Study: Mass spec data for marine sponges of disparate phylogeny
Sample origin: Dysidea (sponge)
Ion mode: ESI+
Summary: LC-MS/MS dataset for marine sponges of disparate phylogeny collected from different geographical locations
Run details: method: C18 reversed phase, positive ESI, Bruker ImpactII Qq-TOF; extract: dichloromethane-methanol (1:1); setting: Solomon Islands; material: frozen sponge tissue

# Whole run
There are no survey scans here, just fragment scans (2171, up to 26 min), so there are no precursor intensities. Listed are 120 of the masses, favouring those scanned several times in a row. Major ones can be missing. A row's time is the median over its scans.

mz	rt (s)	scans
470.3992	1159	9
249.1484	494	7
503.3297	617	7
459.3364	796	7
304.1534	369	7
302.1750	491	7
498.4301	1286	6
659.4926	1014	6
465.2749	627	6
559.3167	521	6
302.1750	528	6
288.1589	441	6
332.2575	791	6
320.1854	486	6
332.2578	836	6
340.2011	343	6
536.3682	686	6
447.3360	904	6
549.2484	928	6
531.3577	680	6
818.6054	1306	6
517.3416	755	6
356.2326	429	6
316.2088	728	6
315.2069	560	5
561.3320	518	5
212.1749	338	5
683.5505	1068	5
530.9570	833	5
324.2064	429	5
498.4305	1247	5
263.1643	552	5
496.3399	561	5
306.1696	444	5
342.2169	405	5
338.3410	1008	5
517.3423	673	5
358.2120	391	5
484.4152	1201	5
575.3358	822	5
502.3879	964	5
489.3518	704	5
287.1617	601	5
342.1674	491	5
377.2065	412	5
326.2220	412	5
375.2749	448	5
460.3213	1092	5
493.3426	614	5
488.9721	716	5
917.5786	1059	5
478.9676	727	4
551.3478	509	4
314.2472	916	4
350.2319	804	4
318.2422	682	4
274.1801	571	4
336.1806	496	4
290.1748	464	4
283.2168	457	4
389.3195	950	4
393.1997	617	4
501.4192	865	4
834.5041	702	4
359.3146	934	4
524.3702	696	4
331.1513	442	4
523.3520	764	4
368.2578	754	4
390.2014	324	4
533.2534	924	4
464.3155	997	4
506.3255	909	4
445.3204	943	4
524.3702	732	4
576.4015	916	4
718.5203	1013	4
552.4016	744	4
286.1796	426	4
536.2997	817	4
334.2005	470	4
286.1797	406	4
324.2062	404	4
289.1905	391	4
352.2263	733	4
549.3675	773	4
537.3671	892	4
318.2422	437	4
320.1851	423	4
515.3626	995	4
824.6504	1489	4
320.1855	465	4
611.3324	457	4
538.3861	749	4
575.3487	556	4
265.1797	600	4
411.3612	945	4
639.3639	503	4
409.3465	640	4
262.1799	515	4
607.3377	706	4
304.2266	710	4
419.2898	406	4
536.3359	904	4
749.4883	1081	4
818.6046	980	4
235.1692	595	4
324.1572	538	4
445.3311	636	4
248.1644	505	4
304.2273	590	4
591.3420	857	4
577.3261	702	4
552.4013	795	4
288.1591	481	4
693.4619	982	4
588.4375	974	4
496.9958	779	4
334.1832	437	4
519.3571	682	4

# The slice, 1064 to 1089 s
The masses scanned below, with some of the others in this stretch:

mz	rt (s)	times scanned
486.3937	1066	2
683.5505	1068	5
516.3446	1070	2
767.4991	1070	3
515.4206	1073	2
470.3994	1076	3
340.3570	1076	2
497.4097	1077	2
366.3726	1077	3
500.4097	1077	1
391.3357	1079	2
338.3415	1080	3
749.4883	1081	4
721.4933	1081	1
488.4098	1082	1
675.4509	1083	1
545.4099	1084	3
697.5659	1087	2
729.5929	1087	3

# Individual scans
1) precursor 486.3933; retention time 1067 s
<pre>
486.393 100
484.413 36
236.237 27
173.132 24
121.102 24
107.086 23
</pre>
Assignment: Best ion formula, uncertain: C31H52NO3+.
Structure candidates for C31H48O3 [M+NH4]+, most likely first:
  C=C(CCC(OC=O)C1CCC2(C)C3=CCC4C(C)(CCC(O)C4(C)C)C3=CCC12C)C(C)C 0.28
  other 0.72
Annotated peaks:
  486.393: C31H52NO3+ (precursor)
  236.237: C16H30N+
  173.132: C13H17+
  107.086: C8H11+

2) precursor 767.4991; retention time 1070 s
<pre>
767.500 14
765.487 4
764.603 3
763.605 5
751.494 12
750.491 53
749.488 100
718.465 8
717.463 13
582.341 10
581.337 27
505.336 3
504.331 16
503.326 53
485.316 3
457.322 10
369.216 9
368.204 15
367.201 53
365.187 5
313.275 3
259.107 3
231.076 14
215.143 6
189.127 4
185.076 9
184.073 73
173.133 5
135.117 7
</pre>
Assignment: Losses from the precursor: H2O to 749.488. Low-mass fragments fit 173.133 C13H17+. No formula scored well. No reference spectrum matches.

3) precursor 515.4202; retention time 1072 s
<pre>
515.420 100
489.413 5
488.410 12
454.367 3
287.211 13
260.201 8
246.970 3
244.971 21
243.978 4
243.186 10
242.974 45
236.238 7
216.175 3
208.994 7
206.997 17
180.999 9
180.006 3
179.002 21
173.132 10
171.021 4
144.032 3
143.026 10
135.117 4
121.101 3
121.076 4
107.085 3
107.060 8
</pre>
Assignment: Best ion formula, uncertain: C32H55N2O3+. Another ion of the same compound would help confirm this.

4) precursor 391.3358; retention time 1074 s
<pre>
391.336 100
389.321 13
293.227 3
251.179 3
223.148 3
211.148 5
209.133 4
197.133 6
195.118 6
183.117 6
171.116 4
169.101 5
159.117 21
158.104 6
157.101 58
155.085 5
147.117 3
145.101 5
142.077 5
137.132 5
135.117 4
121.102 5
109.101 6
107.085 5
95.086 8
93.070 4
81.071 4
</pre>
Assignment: Best ion formula, uncertain: C29H43+. A better scan would help confirm this.
Annotated peaks:
  391.336: C29H43+ (precursor)
  293.227: C22H29+
  251.179: C19H23+
  223.148: C17H19+
  211.148: C16H19+
  209.133: C16H17+
  197.133: C15H17+
  183.117: C14H15+
  171.116: C13H15+
  169.101: C13H13+
  159.117: C12H15+
  157.101: C12H13+
  155.085: C12H11+
  147.117: C11H15+
  145.101: C11H13+
  137.132: C10H17+
  109.101: C8H13+
  107.085: C8H11+
  95.086: C7H11+
  93.070: C7H9+
  81.071: C6H9+

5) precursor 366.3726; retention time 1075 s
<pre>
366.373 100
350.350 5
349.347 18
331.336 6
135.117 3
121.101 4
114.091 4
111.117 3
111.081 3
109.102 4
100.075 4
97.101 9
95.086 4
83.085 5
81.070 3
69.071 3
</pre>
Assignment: Tentatively the lipid FA 24:1 amide (C24H47NO, [M+H]+).
Annotated peaks:
  366.373: C24H48NO+ (precursor)
  349.347: C24H45O+
  331.336: C24H43+
  114.091: C6H12NO+
  111.117: C8H15+
  111.081: C7H11O+
  109.102: C8H13+
  100.075: C5H10NO+
  97.101: C7H13+
  95.086: C7H11+
  83.085: C6H11+
  81.070: C6H9+
  69.071: C5H9+

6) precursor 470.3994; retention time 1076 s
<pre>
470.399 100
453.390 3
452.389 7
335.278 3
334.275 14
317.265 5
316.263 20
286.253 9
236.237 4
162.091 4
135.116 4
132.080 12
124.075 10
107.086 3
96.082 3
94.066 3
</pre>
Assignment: Ion C31H52NO2+; neutral C31H51NO2, RDBE 7; structure open.
Annotated peaks:
  470.399: C31H52NO2+ (precursor)
  452.389: C31H50NO+
  334.275: C21H36NO2+
  316.263: C21H34NO+
  286.253: C20H32N+
  236.237: C16H30N+
  162.091: C10H12NO+
  132.080: C9H10N+
  124.075: C7H10NO+
  107.086: C8H11+
  96.082: C6H10N+
  94.066: C6H8N+

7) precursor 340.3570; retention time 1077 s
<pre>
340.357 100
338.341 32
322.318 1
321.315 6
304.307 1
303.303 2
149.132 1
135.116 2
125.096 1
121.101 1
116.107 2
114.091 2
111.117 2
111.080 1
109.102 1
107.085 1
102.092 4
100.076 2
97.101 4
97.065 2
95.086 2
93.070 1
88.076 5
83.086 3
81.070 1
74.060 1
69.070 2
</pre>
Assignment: Ion C22H46NO+, likely [M+H]+ of C22H45NO; structure open.

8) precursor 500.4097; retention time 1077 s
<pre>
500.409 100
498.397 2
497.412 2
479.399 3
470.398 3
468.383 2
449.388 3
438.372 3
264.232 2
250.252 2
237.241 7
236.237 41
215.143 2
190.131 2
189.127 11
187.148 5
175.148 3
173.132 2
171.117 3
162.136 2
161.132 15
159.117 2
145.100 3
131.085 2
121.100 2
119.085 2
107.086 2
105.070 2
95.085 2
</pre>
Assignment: Best ion formula, uncertain: C32H54NO3+. A better scan would help confirm this.
Annotated peaks:
  500.409: C32H54NO3+ (precursor)
  470.398: C31H52NO2+
  468.383: C31H50NO2+
  438.372: C30H48NO+
  264.232: C17H30NO+
  250.252: C17H32N+
  236.237: C16H30N+
  215.143: C15H19O+
  189.127: C13H17O+
  187.148: C14H19+
  175.148: C13H19+
  173.132: C13H17+
  171.117: C13H15+
  161.132: C12H17+
  159.117: C12H15+
  145.100: C11H13+
  131.085: C10H11+
  119.085: C9H11+
  107.086: C8H11+
  105.070: C8H9+
  95.085: C7H11+

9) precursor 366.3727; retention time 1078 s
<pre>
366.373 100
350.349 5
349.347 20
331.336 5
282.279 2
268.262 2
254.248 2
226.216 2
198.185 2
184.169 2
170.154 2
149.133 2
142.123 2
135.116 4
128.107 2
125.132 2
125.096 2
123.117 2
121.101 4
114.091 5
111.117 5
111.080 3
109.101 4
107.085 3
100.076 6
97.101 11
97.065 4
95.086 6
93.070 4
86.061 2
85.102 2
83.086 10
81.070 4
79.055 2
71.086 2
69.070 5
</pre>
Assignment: Ion C24H48NO+, likely [M+H]+ of C24H47NO; structure open. Class: Fatty Acyls.
Annotated peaks:
  366.373: C24H48NO+ (precursor)
  349.347: C24H45O+
  331.336: C24H43+
  282.279: C18H36NO+
  254.248: C16H32NO+
  226.216: C14H28NO+
  198.185: C12H24NO+
  184.169: C11H22NO+
  170.154: C10H20NO+
  149.133: C11H17+
  142.123: C8H16NO+
  128.107: C7H14NO+
  125.132: C9H17+
  125.096: C8H13O+
  123.117: C9H15+
  114.091: C6H12NO+
  111.117: C8H15+
  111.080: C7H11O+
  109.101: C8H13+
  107.085: C8H11+
  100.076: C5H10NO+
  97.101: C7H13+
  97.065: C6H9O+
  95.086: C7H11+
  93.070: C7H9+
  86.061: C4H8NO+
  85.102: C6H13+
  83.086: C6H11+
  81.070: C6H9+
  79.055: C6H7+
  71.086: C5H11+
  69.070: C5H9+

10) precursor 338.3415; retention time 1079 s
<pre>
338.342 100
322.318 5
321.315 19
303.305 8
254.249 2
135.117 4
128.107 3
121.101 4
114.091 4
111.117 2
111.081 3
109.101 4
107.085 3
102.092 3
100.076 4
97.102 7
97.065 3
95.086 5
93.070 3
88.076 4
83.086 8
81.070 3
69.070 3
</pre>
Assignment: Ion C22H44NO+, likely [M+H]+ of C22H43NO; structure open. Class: Fatty Acyls.
Annotated peaks:
  338.342: C22H44NO+ (precursor)
  321.315: C22H41O+
  303.305: C22H39+
  254.249: C16H32NO+
  128.107: C7H14NO+
  114.091: C6H12NO+
  111.117: C8H15+
  111.081: C7H11O+
  109.101: C8H13+
  107.085: C8H11+
  102.092: C5H12NO+
  100.076: C5H10NO+
  97.102: C7H13+
  97.065: C6H9O+
  95.086: C7H11+
  93.070: C7H9+
  88.076: C4H10NO+
  83.086: C6H11+
  81.070: C6H9+
  69.070: C5H9+

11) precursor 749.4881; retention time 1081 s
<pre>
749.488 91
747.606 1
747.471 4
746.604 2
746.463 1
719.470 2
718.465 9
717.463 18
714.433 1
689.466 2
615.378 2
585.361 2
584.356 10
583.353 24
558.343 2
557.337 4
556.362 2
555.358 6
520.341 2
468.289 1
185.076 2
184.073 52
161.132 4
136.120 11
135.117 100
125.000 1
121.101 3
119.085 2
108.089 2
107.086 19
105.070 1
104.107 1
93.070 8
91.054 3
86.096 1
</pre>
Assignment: Losses from the precursor: CH4O to 717.463. Low-mass fragments fit 107.086 C8H11+, 93.070 C7H9+. No formula scored well. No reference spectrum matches.

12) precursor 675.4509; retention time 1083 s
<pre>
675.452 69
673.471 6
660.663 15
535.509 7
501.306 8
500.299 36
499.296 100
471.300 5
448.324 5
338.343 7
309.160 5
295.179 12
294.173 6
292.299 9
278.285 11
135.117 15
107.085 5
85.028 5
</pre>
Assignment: Low-mass fragments fit 107.085 C8H11+, 85.028 C4H5O2+. No formula scored well. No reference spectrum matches.

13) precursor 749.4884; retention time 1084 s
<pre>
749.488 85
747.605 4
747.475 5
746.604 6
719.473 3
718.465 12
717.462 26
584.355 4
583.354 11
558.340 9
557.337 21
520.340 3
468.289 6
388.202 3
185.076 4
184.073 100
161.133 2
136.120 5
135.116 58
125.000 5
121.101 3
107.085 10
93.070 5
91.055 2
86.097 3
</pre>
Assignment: Losses from the precursor: CH4O to 717.462. Low-mass fragments fit 107.085 C8H11+. No formula scored well. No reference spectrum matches.

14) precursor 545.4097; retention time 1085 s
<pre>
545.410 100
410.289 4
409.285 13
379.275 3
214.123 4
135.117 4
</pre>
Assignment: Candidate ion formulas, none certain: C36H53N2O2+ 0.40. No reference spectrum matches.

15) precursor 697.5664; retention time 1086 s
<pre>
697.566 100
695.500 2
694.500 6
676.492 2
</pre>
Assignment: Reads as inorganic or metal-containing ion.

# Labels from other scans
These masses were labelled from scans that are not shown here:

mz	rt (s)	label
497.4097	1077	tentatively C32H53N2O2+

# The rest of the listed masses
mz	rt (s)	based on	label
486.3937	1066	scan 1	tentatively C31H52NO3+
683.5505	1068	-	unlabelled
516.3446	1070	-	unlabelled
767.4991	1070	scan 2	unlabelled
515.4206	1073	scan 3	tentatively C32H55N2O3+
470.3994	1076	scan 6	C31H52NO2+
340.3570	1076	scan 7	probably C22H45NO [M+H]+
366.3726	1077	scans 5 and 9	tentatively FA 24:1 amide, C24H47NO [M+H]+, usually a lab contaminant
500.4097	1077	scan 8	tentatively C32H54NO3+
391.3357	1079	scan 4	tentatively C29H43+
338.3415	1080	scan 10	probably C22H43NO [M+H]+
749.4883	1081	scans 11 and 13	unlabelled
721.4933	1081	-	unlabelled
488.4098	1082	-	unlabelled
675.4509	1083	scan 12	unlabelled
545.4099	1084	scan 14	unlabelled
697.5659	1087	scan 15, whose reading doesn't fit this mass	unlabelled
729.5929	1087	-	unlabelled